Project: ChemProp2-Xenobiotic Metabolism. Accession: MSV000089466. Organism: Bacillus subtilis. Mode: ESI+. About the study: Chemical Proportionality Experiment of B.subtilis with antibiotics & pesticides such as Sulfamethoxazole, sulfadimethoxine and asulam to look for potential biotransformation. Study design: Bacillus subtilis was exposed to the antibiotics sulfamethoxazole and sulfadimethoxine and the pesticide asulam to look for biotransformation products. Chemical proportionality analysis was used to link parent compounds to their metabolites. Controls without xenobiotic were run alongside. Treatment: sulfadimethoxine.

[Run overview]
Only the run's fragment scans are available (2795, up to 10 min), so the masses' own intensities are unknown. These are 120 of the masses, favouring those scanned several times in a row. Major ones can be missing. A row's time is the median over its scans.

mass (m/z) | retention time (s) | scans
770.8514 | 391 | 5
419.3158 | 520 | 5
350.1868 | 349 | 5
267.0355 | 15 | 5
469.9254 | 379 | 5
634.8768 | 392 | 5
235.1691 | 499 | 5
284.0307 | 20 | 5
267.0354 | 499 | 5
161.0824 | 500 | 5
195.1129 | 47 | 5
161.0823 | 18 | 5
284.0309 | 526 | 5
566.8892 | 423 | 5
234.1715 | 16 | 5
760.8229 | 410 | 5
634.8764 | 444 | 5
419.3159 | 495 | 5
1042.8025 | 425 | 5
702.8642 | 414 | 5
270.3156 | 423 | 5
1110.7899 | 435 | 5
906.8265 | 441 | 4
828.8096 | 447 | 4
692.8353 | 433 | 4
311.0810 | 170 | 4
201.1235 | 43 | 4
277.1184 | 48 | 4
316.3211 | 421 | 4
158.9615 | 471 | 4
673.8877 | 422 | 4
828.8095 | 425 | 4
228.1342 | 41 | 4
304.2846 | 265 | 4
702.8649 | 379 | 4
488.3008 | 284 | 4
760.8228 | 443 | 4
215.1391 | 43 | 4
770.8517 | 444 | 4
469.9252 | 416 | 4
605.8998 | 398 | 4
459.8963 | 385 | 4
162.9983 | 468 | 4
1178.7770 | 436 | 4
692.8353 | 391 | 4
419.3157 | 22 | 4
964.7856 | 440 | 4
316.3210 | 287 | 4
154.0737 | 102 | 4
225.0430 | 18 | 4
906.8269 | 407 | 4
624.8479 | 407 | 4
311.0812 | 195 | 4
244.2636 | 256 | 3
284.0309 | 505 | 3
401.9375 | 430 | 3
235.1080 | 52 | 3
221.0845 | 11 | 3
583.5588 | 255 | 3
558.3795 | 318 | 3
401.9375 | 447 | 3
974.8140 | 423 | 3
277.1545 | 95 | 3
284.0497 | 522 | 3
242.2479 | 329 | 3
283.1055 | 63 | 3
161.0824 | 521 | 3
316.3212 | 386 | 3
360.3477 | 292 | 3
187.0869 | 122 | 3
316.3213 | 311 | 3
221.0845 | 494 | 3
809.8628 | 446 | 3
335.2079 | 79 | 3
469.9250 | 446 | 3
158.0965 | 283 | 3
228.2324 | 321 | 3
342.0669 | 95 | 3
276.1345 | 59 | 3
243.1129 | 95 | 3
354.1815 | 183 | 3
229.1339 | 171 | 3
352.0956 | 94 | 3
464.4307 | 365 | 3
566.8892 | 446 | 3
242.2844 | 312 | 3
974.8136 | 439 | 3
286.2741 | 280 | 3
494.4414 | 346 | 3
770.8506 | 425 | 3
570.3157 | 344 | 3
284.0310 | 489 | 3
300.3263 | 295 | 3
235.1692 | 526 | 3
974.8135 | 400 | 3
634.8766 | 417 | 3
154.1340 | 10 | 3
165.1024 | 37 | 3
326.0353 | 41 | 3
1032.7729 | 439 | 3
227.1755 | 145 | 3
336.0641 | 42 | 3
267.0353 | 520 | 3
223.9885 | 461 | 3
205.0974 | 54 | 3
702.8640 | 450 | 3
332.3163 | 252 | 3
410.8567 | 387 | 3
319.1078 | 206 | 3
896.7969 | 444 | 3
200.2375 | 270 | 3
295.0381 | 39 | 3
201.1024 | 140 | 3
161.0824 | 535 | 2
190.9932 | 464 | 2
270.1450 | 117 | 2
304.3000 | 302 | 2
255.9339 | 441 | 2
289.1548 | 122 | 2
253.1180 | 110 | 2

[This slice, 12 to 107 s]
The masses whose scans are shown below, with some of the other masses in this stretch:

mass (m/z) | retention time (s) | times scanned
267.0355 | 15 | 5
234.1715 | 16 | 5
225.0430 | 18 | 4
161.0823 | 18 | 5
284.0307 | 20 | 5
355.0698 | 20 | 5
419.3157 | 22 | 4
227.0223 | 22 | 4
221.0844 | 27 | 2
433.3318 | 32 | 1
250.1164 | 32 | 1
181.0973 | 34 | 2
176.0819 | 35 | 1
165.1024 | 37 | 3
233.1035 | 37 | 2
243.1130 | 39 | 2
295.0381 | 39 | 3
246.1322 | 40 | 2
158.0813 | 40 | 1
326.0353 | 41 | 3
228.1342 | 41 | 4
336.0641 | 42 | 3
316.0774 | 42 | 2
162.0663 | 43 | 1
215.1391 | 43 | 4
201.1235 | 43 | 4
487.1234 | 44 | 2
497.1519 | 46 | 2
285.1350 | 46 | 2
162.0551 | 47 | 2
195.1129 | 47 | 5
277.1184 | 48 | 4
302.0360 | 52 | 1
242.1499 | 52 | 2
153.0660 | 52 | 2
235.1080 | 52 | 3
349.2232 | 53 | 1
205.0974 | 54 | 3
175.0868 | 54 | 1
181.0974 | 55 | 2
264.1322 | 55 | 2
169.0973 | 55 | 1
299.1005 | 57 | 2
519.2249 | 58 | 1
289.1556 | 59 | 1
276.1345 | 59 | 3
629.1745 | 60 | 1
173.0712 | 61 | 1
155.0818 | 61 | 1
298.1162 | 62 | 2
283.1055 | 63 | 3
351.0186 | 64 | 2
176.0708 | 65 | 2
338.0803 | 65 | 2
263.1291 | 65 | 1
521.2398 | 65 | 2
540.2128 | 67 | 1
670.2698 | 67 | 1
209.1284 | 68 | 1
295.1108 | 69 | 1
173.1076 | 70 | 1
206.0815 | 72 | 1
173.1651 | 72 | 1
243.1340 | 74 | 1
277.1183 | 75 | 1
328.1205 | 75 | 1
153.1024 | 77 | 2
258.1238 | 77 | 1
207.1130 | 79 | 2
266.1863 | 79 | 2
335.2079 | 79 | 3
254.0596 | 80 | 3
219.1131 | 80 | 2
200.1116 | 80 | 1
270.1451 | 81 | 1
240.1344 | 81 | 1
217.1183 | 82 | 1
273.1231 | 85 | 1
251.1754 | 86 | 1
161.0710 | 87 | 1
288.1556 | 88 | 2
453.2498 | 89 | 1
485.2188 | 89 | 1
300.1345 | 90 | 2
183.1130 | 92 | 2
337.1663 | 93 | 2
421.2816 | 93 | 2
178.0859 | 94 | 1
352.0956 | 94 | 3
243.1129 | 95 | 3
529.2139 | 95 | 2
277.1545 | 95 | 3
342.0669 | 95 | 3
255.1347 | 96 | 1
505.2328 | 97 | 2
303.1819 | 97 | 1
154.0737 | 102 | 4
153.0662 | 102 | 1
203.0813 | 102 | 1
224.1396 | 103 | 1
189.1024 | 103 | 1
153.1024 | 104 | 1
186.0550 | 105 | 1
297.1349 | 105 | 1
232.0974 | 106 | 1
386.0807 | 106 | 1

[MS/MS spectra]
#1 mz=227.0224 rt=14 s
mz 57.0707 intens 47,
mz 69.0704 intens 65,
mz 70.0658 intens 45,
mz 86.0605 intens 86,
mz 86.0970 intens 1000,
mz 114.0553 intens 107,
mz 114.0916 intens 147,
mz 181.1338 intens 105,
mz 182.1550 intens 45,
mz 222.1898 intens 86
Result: Low-mass fragments fit 69.0704 C5H9+.

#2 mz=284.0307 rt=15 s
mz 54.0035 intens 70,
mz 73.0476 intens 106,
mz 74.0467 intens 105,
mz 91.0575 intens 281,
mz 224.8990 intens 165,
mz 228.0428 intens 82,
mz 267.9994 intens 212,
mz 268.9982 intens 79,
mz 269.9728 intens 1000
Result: Reads as inorganic or metal-containing ion. A better scan would help confirm this.

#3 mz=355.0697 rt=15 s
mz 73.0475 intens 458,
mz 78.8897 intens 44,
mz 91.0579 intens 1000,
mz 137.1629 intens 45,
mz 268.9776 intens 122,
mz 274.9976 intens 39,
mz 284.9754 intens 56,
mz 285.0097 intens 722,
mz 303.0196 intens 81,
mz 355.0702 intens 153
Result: Reads as siloxane background ion.

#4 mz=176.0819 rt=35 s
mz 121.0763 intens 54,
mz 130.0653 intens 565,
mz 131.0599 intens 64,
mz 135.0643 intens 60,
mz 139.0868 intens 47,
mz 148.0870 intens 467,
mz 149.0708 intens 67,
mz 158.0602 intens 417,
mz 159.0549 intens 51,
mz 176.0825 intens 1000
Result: The ion is C9H10N3O+.

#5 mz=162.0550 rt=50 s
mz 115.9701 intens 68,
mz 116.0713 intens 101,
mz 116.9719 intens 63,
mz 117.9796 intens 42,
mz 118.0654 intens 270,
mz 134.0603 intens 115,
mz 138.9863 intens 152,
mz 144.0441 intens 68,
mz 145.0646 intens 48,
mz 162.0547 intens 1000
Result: C9H8NO2+; most likely C9H7NO2 as [M+H]+. No structure assigned.

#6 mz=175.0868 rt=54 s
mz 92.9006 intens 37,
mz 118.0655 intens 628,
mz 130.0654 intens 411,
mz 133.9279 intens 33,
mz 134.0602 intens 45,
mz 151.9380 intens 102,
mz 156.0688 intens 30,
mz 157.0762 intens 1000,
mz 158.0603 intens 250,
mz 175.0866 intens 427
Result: C10H11N2O+; most likely C10H10N2O as [M+H]+. No structure assigned.
Ranked candidates for C10H10N2O [M+H]+:
0.33 2-amino-1-(1H-indol-3-yl)ethanone, NCC(=O)c1c[nH]c2ccccc12
0.67 not listed
Annotated peaks:
118.0655 = C8H8N+
130.0654 = C9H8N+
134.0602 = C8H8NO+
157.0762 = C10H9N2+
158.0603 = C10H8NO+
175.0866 = precursor

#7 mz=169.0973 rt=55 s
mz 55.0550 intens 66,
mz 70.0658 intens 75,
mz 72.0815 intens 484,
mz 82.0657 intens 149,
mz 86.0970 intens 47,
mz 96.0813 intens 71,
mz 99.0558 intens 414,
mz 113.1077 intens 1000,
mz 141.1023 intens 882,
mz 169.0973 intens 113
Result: The ion is C8H13N2O2+.
Ranked candidates for C8H12N2O2 [M+H]+:
0.35 Cyclo-(dehydroAla-l-Val), C=C1NC(=O)C(C(C)C)NC1=O
0.05 3-(2-methylpropylidene)piperazine-2,5-dione, CC(C)C=C1NC(=O)CNC1=O
0.03 Cyclo(-Ala-Pro), CC1N=C(O)C2CCCN2C1=O
0.57 not listed
Annotated peaks:
55.0550 = C4H7+
70.0658 = C4H8N+
72.0815 = C4H10N+
82.0657 = C5H8N+
86.0970 = C5H12N+
96.0813 = C6H10N+
99.0558 = C4H7N2O+
113.1077 = C6H13N2+
141.1023 = C7H13N2O+
169.0973 = precursor

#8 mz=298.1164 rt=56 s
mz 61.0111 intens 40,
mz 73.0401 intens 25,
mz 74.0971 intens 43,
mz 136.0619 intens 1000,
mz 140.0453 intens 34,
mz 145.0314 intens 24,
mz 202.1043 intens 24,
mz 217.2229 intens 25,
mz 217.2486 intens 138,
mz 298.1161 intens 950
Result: The ion is C14H17N3NaO3+. Likely class: Carboxylic acids and derivatives. Another ion of the same compound would help confirm this.
Annotated peaks:
74.0971 = C4H12N+
298.1161 = precursor

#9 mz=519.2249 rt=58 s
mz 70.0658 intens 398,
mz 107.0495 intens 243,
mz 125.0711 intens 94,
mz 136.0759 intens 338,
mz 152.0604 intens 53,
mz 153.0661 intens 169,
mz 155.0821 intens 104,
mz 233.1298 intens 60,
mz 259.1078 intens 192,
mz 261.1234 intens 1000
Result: C28H31N4O6+; most likely C28H30N4O6 as [M+H]+. No structure assigned. Likely class: Carboxylic acids and derivatives.
Annotated peaks:
70.0658 = C4H8N+
107.0495 = C7H7O+
125.0711 = C6H9N2O+
136.0759 = C8H10NO+
153.0661 = C7H9N2O2+
155.0821 = C7H11N2O2+
233.1298 = C13H17N2O2+
259.1078 = C14H15N2O3+
261.1234 = C14H17N2O3+

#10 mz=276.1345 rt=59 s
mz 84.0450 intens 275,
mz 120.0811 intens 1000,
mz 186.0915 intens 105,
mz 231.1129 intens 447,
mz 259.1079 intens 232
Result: The ion is C14H18N3O3+. Likely class: Carboxylic acids and derivatives.
Annotated peaks:
84.0450 = C4H6NO+
120.0811 = C8H10N+
186.0915 = C12H12NO+
231.1129 = C13H15N2O2+
259.1079 = C14H15N2O3+

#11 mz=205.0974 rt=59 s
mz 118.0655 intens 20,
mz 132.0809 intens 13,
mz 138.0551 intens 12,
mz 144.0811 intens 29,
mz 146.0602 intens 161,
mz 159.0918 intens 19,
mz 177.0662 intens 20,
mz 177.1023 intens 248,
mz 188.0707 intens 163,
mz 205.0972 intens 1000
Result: The ion is C11H13N2O2+.
Annotated peaks:
118.0655 = C8H8N+
132.0809 = C9H10N+
138.0551 = C7H8NO2+
144.0811 = C10H10N+
146.0602 = C9H8NO+
159.0918 = C10H11N2+
177.0662 = C9H9N2O2+
177.1023 = C10H13N2O+
188.0707 = C11H10NO2+
205.0972 = precursor

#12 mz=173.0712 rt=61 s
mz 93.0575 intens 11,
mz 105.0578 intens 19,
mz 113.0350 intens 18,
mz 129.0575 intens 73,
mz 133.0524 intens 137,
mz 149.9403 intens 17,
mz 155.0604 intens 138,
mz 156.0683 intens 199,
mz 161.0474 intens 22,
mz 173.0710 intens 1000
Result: C10H9N2O+; most likely C10H8N2O as [M+H]+. No structure assigned.
Ranked candidates for C10H8N2O [M+H]+:
0.18 4-quinolylaldoxime, ON=Cc1ccnc2ccccc12
0.18 1-oxido-2-phenylpyrazin-1-ium, [O-][n+]1ccncc1-c1ccccc1
0.03 1-oxido-3-phenylpyrazin-1-ium, [O-][n+]1ccnc(-c2ccccc2)c1
0.61 not listed
Annotated peaks:
129.0575 = C9H7N+•
133.0524 = C8H7NO+•
155.0604 = C10H7N2+
156.0683 = C10H8N2+•
173.0710 = precursor

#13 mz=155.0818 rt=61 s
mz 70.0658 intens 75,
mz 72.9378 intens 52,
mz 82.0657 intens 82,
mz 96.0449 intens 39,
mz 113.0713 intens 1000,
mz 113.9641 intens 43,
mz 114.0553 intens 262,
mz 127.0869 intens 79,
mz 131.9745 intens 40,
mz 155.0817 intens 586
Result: The ion is C7H11N2O2+.
Annotated peaks:
70.0658 = C4H8N+
82.0657 = C5H8N+
113.0713 = C5H9N2O+
114.0553 = C5H8NO2+
127.0869 = C6H11N2O+
155.0817 = precursor

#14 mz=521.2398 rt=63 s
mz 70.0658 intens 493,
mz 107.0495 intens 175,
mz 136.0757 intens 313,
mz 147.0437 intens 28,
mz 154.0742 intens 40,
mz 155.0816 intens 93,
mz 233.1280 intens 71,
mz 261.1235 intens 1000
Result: The ion is C28H33N4O6+. Likely class: Carboxylic acids and derivatives.
Annotated peaks:
70.0658 = C4H8N+
107.0495 = C7H7O+
136.0757 = C8H10NO+
155.0816 = C7H11N2O2+
233.1280 = C13H17N2O2+
261.1235 = C14H17N2O3+

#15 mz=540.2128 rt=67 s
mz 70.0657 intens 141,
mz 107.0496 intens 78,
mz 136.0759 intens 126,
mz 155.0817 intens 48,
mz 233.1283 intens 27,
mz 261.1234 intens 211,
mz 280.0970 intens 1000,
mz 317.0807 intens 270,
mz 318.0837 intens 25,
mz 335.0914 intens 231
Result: Low-mass fragments fit 136.0759 C8H10NO+, 107.0496 C7H7O+, 70.0657 C4H8N+. Tentative formulas, best first: C31H30N3O6+, score 0.26.

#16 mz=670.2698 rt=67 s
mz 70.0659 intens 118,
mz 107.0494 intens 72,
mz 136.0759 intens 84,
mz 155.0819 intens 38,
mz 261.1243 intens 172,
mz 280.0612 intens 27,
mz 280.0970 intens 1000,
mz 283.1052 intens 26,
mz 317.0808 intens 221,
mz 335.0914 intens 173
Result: Low-mass fragments fit 136.0759 C8H10NO+, 107.0494 C7H7O+.

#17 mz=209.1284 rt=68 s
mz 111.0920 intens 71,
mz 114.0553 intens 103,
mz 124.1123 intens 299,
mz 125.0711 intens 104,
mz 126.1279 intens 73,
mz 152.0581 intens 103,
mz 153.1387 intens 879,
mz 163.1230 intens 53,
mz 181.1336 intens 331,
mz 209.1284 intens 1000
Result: The ion is C11H17N2O2+.
Annotated peaks:
111.0920 = C6H11N2+
114.0553 = C5H8NO2+
124.1123 = C8H14N+
125.0711 = C6H9N2O+
126.1279 = C8H16N+
152.0581 = C7H8N2O2+•
153.1387 = C9H17N2+
163.1230 = C10H15N2+
181.1336 = C10H17N2O+
209.1284 = precursor

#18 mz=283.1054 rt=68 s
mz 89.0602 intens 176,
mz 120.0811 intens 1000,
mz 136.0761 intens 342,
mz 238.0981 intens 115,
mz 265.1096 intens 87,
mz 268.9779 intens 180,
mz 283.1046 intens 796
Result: Likely cyclo(tyrosyl-prolyl), O=C1NC(Cc2ccc(O)cc2)C(=O)N2CCCC12 or a close isomer (C14H16N2O3, [M+Na]+). Likely class: Carboxylic acids and derivatives. Another ion of the same compound would help confirm this.
Annotated peaks:
120.0811 = C8H10N+
136.0761 = C8H10NO+
283.1046 = precursor

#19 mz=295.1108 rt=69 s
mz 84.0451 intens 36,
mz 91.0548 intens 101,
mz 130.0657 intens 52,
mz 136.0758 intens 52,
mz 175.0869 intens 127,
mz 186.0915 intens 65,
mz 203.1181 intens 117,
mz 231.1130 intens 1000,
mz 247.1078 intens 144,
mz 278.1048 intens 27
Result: C14H19N2O3S+; most likely C14H18N2O3S as [M+H]+. No structure assigned. Likely class: Carboxylic acids and derivatives.
Annotated peaks:
91.0548 = C7H7+
130.0657 = C9H8N+
136.0758 = C8H10NO+
175.0869 = C10H11N2O+
186.0915 = C12H12NO+
203.1181 = C12H15N2O+
231.1130 = C13H15N2O2+
247.1078 = C13H15N2O3+

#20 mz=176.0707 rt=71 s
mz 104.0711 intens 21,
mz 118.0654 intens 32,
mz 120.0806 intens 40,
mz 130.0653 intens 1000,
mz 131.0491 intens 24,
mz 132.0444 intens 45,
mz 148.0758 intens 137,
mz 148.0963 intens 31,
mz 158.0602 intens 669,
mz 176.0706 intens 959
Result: C10H10NO2+; most likely C10H9NO2 as [M+H]+. No structure assigned.
Annotated peaks:
130.0653 = C9H8N+
132.0444 = C8H6NO+
148.0758 = C9H10NO+
158.0602 = C10H8NO+
176.0706 = precursor

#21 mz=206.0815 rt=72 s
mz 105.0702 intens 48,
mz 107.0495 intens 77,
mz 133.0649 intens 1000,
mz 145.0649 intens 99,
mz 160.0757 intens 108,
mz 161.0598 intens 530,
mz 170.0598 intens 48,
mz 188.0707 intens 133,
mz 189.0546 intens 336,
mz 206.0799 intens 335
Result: The ion is C11H12NO3+.
Annotated peaks:
105.0702 = C8H9+
107.0495 = C7H7O+
133.0649 = C9H9O+
145.0649 = C10H9O+
160.0757 = C10H10NO+
161.0598 = C10H9O2+
170.0598 = C11H8NO+
188.0707 = C11H10NO2+
189.0546 = C11H9O3+
206.0799 = precursor

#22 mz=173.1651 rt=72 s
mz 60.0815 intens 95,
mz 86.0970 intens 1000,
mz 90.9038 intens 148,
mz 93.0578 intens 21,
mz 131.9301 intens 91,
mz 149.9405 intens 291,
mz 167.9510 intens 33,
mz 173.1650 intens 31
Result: C9H21N2O+; most likely C9H20N2O as [M+H]+. No structure assigned. Likely class: Carboxylic acids and derivatives.
Annotated peaks:
60.0815 = C3H10N+
86.0970 = C5H12N+
173.1650 = precursor

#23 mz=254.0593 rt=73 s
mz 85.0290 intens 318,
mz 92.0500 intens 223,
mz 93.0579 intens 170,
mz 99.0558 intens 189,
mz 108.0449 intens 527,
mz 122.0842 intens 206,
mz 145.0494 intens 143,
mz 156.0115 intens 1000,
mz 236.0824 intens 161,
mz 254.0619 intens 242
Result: Ion C10H12N3O3S+; neutral C10H11N3O3S, RDBE 7; structure open.
Annotated peaks:
85.0290 = C4H5O2+
92.0500 = C6H6N+
93.0579 = C6H7N+•
99.0558 = C4H7N2O+
108.0449 = C6H6NO+
122.0842 = C7H10N2+•
156.0115 = C6H6NO2S+
254.0619 = precursor

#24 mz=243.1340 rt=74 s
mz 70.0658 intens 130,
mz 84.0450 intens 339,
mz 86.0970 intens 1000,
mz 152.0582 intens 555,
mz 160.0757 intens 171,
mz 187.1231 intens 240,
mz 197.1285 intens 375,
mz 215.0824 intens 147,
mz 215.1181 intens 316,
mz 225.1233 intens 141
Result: C11H19N2O4+; most likely C11H18N2O4 as [M+H]+. No structure assigned.
Ranked candidates for C11H18N2O4 [M+H]+:
0.16 CC(C)CC1NC(=O)C(CCC(=O)O)NC1=O
0.84 not listed
Annotated peaks:
70.0658 = C4H8N+
84.0450 = C4H6NO+
86.0970 = C5H12N+
152.0582 = C7H8N2O2+•
160.0757 = C10H10NO+
197.1285 = C10H17N2O2+
225.1233 = C11H17N2O3+

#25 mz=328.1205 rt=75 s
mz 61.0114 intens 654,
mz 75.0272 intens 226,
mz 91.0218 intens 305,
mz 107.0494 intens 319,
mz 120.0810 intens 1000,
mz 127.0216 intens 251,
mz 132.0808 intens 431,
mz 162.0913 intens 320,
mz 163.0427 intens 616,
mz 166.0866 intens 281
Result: C15H22NO5S+; most likely C15H21NO5S as [M+H]+. No structure assigned. Likely class: Carboxylic acids and derivatives.
Annotated peaks:
61.0114 = C2H5S+
75.0272 = C3H7S+
91.0218 = C3H7OS+
107.0494 = C7H7O+
120.0810 = C8H10N+
127.0216 = C6H7OS+
132.0808 = C9H10N+
162.0913 = C10H12NO+
163.0427 = C6H11O3S+
166.0866 = C9H12NO2+

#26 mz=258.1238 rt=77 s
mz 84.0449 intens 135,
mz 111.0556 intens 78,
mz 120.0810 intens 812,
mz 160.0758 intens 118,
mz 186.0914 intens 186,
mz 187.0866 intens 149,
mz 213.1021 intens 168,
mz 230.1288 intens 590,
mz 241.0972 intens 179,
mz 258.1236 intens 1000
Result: The ion is C14H16N3O2+. Likely class: Carboxylic acids and derivatives.
Annotated peaks:
84.0449 = C4H6NO+
111.0556 = C5H7N2O+
120.0810 = C8H10N+
160.0758 = C10H10NO+
186.0914 = C12H12NO+
187.0866 = C11H11N2O+
213.1021 = C13H13N2O+
230.1288 = C13H16N3O+
241.0972 = C14H13N2O2+
258.1236 = precursor

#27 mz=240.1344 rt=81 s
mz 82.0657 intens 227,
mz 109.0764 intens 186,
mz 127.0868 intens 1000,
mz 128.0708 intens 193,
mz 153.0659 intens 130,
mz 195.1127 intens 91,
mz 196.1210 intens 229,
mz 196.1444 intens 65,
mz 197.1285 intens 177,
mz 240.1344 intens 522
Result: Ion formula probably C11H18N3O3+.
Annotated peaks:
82.0657 = C5H8N+
109.0764 = C6H9N2+
127.0868 = C6H11N2O+
128.0708 = C6H10NO2+
153.0659 = C7H9N2O2+
195.1127 = C10H15N2O2+
196.1210 = C10H16N2O2+•
196.1444 = C10H18N3O+
197.1285 = C10H17N2O2+
240.1344 = precursor

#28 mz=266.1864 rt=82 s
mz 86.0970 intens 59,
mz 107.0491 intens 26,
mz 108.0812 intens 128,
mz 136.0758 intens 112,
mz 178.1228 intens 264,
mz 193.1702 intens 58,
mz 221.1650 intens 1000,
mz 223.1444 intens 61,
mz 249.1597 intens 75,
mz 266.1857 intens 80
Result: Ion formula probably C14H24N3O2+.
Annotated peaks:
86.0970 = C5H12N+
108.0812 = C7H10N+
136.0758 = C8H10NO+
178.1228 = C11H16NO+
193.1702 = C12H21N2+
221.1650 = C13H21N2O+
223.1444 = C12H19N2O2+
249.1597 = C14H21N2O2+
266.1857 = precursor

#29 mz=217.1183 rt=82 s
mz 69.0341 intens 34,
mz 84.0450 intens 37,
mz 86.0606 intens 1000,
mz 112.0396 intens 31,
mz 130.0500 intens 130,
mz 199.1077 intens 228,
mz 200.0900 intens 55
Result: C9H17N2O4+; most likely C9H16N2O4 as [M+H]+. No structure assigned. Likely class: Carboxylic acids and derivatives.
Annotated peaks:
86.0606 = C4H8NO+
130.0500 = C5H8NO3+
199.1077 = C9H15N2O3+

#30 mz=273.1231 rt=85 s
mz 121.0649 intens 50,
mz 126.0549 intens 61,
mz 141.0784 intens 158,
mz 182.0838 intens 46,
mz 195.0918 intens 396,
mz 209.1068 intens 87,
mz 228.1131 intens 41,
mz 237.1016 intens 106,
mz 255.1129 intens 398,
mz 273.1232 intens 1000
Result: Ion formula probably C15H17N2O3+.
Ranked candidates for C15H16N2O3 [M+H]+:
0.41 4-(9H-Pyrido[3,4-b]indol-1-yl)-1,2,4-butanetriol, OCC(O)CC(O)c1nccc2c1[nH]c1ccccc12
0.59 not listed
Annotated peaks:
121.0649 = C8H9O+
126.0549 = C6H8NO2+
182.0838 = C12H10N2+•
195.0918 = C13H11N2+
209.1068 = C14H13N2+
255.1129 = C15H15N2O2+
273.1232 = precursor

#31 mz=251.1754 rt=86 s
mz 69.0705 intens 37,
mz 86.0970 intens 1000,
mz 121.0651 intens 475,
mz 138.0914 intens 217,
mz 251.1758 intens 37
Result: C14H23N2O2+; most likely C14H22N2O2 as [M+H]+. No structure assigned. Likely class: Carboxylic acids and derivatives.
Annotated peaks:
86.0970 = C5H12N+
121.0651 = C8H9O+
138.0914 = C8H12NO+
251.1758 = precursor

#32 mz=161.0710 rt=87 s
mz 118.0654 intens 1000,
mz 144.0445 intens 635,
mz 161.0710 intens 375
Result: C9H9N2O+; most likely C9H8N2O as [M+H]+. No structure assigned. Likely class: Indoles and derivatives.
Ranked candidates for C9H8N2O [M+H]+:
0.19 1H-indole-3-carboxamide, NC(=O)c1c[nH]c2ccccc12
0.81 not listed
Annotated peaks:
118.0654 = C8H8N+
144.0445 = C9H6NO+
161.0710 = precursor

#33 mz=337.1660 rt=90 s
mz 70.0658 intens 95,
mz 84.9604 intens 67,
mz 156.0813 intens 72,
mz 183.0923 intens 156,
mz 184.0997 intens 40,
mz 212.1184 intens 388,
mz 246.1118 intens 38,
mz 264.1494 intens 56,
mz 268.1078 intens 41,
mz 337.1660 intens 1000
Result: C19H21N4O2+; most likely C19H20N4O2 as [M+H]+. No structure assigned. Likely class: Carboxylic acids and derivatives.
Ranked candidates for C19H20N4O2 [M+H]+:
0.11 O=C1C2Cc3[nH]cnc3C(Cc3ccccc3)N2C(=O)C2CCCN12 (in silico)
0.04 O=C1NC(Cc2ncn3c2CCc2ccccc2-3)C(=O)N2CCCC12 (in silico)
0.85 not listed
Annotated peaks:
70.0658 = C4H8N+
156.0813 = C11H10N+
183.0923 = C12H11N2+
184.0997 = C12H12N2+•
212.1184 = C13H14N3+
264.1494 = C17H18N3+
268.1078 = C15H14N3O2+
337.1660 = precursor

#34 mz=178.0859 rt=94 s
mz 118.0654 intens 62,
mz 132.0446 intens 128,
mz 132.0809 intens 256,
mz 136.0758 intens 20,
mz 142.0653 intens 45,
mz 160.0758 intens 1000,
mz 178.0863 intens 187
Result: C10H12NO2+; most likely C10H11NO2 as [M+H]+. No structure assigned.
Ranked candidates for C10H11NO2 [M+H]+:
0.09 3-(2-hydroxyethyl)-1,3-dihydroindol-2-one, O=C1Nc2ccccc2C1CCO
0.08 3-hydroxy-1,3,4,5-tetrahydro-1-benzazepin-2-one, O=C1Nc2ccccc2CCC1O
0.04 3a-Hydroxyfuroindoline, OC12CCOC1Nc1ccccc12
0.03 CC1c2ccccc2NC(=O)C1O (in silico)
0.76 not listed
Annotated peaks:
118.0654 = C8H8N+
132.0446 = C8H6NO+
132.0809 = C9H10N+
142.0653 = C10H8N+
160.0758 = C10H10NO+
178.0863 = precursor

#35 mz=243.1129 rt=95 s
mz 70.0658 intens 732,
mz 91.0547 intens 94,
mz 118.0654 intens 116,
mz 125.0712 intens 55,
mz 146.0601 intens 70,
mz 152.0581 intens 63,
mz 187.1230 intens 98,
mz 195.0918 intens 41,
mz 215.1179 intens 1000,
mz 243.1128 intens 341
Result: C14H15N2O2+; most likely C14H14N2O2 as [M+H]+. No structure assigned. Likely class: Carboxylic acids and derivatives.
Ranked candidates:
0.41 O=C1NC(=Cc2ccccc2)C(=O)N2CCCC12 as [M+H]+
0.10 cyclo(-L-Phe-D-6-Hyp), O=C1C(Cc2ccccc2)N=C(O)C2(O)CCCN12 as [M+H-H2O]+
0.06 O=C1NC(C(O)c2ccccc2)C(=O)N2CCCC12 as [M+H-H2O]+
0.04 Penicillatide B, O=C1NC(O)(Cc2ccccc2)C(=O)N2CCCC12 as [M+H-H2O]+
0.39 not listed
Annotated peaks:
70.0658 = C4H8N+
91.0547 = C7H7+
118.0654 = C8H8N+
125.0712 = C6H9N2O+
146.0601 = C9H8NO+
187.1230 = C12H15N2+
195.0918 = C13H11N2+
215.1179 = C13H15N2O+
243.1128 = precursor

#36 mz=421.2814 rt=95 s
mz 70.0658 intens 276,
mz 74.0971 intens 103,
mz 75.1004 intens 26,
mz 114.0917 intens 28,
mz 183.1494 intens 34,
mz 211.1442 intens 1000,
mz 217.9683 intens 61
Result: The ion is C22H37N4O4+. Likely class: Carboxylic acids and derivatives.
Annotated peaks:
70.0658 = C4H8N+
74.0971 = C4H12N+
211.1442 = C11H19N2O2+

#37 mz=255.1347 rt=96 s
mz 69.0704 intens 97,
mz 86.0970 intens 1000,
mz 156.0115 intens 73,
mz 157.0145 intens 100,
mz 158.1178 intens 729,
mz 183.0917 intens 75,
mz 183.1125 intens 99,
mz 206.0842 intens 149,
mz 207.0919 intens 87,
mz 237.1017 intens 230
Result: Low-mass fragments fit 158.1178 C8H16NO2+, 86.0970 C5H12N+, 69.0704 C5H9+. Tentative formulas, best first: C12H19N2O4+, score 0.10.

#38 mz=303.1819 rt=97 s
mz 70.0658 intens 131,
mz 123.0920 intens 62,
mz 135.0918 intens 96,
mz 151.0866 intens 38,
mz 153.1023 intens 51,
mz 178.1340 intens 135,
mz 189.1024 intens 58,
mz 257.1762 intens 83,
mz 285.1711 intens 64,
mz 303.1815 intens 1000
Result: The ion is C16H23N4O2+.
Annotated peaks:
70.0658 = C4H8N+
123.0920 = C7H11N2+
135.0918 = C8H11N2+
151.0866 = C8H11N2O+
153.1023 = C8H13N2O+
178.1340 = C10H16N3+
189.1024 = C11H13N2O+
257.1762 = C15H21N4+
285.1711 = C16H21N4O+
303.1815 = precursor

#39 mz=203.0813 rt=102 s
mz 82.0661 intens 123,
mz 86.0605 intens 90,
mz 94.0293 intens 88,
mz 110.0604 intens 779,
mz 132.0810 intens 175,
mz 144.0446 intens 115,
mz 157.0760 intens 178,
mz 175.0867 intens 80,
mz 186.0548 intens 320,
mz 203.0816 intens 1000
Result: The ion is C11H11N2O2+.
Annotated peaks:
82.0661 = C5H8N+
94.0293 = C5H4NO+
110.0604 = C6H8NO+
132.0810 = C9H10N+
144.0446 = C9H6NO+
157.0760 = C10H9N2+
175.0867 = C10H11N2O+
186.0548 = C11H8NO2+
203.0816 = precursor

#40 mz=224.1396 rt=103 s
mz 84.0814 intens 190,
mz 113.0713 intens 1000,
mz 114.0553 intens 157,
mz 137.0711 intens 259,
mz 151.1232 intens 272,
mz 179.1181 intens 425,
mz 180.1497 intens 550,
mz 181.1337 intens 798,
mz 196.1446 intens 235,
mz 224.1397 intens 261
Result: The ion is C11H18N3O2+.
Annotated peaks:
84.0814 = C5H10N+
113.0713 = C5H9N2O+
114.0553 = C5H8NO2+
137.0711 = C7H9N2O+
151.1232 = C9H15N2+
179.1181 = C10H15N2O+
180.1497 = C10H18N3+
181.1337 = C10H17N2O+
196.1446 = C10H18N3O+
224.1397 = precursor

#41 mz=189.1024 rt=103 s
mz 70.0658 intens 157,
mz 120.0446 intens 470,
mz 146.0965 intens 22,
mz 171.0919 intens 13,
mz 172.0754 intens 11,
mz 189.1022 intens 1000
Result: C11H13N2O+; most likely C11H12N2O as [M+H]+. No structure assigned.
Ranked candidates for C11H12N2O [M+H]+:
0.49 1,2,3,9-tetrahydropyrrolo[2,1-b]quinazolin-9-ol, OC1c2ccccc2N=C2CCCN21
0.06 2-propan-2-yl-3H-quinazolin-4-one, CC(C)c1nc2ccccc2c(=O)[nH]1
0.45 not listed
Annotated peaks:
70.0658 = C4H8N+
120.0446 = C7H6NO+
146.0965 = C10H12N+
189.1022 = precursor

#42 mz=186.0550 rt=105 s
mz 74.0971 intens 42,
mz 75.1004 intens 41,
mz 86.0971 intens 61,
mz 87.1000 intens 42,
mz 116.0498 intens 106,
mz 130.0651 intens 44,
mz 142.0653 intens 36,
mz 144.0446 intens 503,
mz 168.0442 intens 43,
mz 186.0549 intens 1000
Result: The ion is C11H8NO2+.
Annotated peaks:
116.0498 = C8H6N+
130.0651 = C9H8N+
142.0653 = C10H8N+
144.0446 = C9H6NO+
168.0442 = C11H6NO+
186.0549 = precursor

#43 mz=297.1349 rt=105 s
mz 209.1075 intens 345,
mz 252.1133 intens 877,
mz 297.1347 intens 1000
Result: Ion formula probably C16H17N4O2+.
Annotated peaks:
209.1075 = C14H13N2+
252.1133 = C15H14N3O+
297.1347 = precursor

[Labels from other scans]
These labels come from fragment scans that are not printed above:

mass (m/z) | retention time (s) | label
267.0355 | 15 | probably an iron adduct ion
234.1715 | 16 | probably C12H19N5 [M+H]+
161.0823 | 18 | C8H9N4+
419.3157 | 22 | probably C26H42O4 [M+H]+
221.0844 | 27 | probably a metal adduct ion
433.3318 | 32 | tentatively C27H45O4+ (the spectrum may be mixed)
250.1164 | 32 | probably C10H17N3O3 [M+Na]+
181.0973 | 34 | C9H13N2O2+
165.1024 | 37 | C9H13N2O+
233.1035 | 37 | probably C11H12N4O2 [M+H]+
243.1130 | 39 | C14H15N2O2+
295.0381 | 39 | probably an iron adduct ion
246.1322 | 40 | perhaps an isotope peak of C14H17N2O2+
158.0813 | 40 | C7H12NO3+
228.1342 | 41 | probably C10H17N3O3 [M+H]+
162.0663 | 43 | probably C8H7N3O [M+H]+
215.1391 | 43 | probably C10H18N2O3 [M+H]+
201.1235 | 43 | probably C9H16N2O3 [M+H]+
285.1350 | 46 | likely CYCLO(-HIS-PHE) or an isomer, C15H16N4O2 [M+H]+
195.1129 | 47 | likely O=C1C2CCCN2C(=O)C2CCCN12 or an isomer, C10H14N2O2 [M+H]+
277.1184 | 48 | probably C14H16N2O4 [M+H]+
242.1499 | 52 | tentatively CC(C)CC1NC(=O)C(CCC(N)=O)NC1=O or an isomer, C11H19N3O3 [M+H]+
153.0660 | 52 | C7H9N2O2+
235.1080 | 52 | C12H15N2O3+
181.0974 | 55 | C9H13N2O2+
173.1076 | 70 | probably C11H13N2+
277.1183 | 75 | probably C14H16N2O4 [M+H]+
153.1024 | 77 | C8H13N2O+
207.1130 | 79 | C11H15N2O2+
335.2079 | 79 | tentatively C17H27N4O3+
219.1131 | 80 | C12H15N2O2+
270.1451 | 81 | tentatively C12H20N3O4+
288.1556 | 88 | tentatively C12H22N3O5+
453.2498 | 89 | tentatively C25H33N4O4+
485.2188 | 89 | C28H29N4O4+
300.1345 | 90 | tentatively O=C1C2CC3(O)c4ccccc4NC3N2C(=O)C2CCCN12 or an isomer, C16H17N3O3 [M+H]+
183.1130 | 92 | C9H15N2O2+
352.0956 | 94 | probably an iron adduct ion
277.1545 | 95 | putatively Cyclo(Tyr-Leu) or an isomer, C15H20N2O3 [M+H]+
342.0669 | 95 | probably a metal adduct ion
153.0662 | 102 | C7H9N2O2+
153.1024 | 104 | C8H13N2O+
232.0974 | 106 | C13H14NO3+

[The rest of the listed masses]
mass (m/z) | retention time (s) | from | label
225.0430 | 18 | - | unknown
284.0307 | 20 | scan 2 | probably an inorganic or metal-containing ion
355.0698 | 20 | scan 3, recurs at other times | probably a siloxane background ion (perhaps background, or a peak's tail)
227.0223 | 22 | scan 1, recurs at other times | unknown (perhaps background, or a peak's tail)
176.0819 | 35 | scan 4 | probably C9H10N3O+
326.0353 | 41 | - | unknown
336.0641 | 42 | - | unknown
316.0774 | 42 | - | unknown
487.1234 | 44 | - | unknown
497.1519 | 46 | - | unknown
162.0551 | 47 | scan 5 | probably C9H7NO2 [M+H]+
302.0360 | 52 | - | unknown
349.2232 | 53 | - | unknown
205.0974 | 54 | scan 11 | C11H13N2O2+
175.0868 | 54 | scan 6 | probably C10H10N2O [M+H]+
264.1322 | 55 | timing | probably [M+Na]+ of the molecule that gives 242.1499 (tentatively CC(C)CC1NC(=O)C(CCC(N)=O)NC1=O or an isomer)
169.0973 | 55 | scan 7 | C8H13N2O2+
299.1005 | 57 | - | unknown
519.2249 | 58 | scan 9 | probably C28H30N4O6 [M+H]+
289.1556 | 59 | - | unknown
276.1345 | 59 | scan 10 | C14H18N3O3+
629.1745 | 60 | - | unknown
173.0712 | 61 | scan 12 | probably C10H8N2O [M+H]+
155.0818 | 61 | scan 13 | C7H11N2O2+
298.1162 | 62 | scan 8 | probably C14H17N3NaO3+
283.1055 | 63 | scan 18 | likely cyclo(tyrosyl-prolyl) or an isomer, C14H16N2O3 [M+Na]+
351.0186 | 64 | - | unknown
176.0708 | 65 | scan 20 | probably C10H9NO2 [M+H]+
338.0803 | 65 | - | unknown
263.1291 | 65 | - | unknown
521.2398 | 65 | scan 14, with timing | probably [2M+H]+ of the molecule that gives 283.1055 (likely cyclo(tyrosyl-prolyl) or an isomer)
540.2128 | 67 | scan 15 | unknown
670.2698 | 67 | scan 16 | unknown
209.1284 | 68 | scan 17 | C11H17N2O2+
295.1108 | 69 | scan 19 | probably C14H18N2O3S [M+H]+
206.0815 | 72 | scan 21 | C11H12NO3+
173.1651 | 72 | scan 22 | probably C9H20N2O [M+H]+
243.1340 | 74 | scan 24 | probably C11H18N2O4 [M+H]+
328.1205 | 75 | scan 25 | probably C15H21NO5S [M+H]+
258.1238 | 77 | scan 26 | C14H16N3O2+
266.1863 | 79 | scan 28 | tentatively C14H24N3O2+
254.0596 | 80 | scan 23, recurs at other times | C10H12N3O3S+ (perhaps background, or a peak's tail)
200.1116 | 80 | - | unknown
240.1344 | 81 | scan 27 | tentatively C11H18N3O3+
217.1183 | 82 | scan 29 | probably C9H16N2O4 [M+H]+
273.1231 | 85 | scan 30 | tentatively C15H17N2O3+
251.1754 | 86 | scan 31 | probably C14H22N2O2 [M+H]+
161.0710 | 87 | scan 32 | probably C9H8N2O [M+H]+
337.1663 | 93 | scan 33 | probably C19H20N4O2 [M+H]+
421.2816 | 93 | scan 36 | C22H37N4O4+
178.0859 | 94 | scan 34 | probably C10H11NO2 [M+H]+
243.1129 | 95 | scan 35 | probably C14H14N2O2 [M+H]+
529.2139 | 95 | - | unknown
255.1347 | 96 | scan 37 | unknown
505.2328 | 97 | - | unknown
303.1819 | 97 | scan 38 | C16H23N4O2+
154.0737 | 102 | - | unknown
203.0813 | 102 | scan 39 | C11H11N2O2+
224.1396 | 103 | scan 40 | C11H18N3O2+
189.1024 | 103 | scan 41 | probably C11H12N2O [M+H]+
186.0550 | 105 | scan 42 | C11H8NO2+
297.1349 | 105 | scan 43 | tentatively C16H17N4O2+
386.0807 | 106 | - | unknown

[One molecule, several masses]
- At 52 s, 2 masses probably come from one molecule, tentatively CC(C)CC1NC(=O)C(CCC(N)=O)NC1=O or an isomer (C11H19N3O3): 242.1499 [M+H]+ and 264.1322 [M+Na]+.
- At 63 s, 2 masses probably come from one molecule, likely cyclo(tyrosyl-prolyl) or an isomer (C14H16N2O3): 283.1055 [M+Na]+ and 521.2398 [2M+H]+.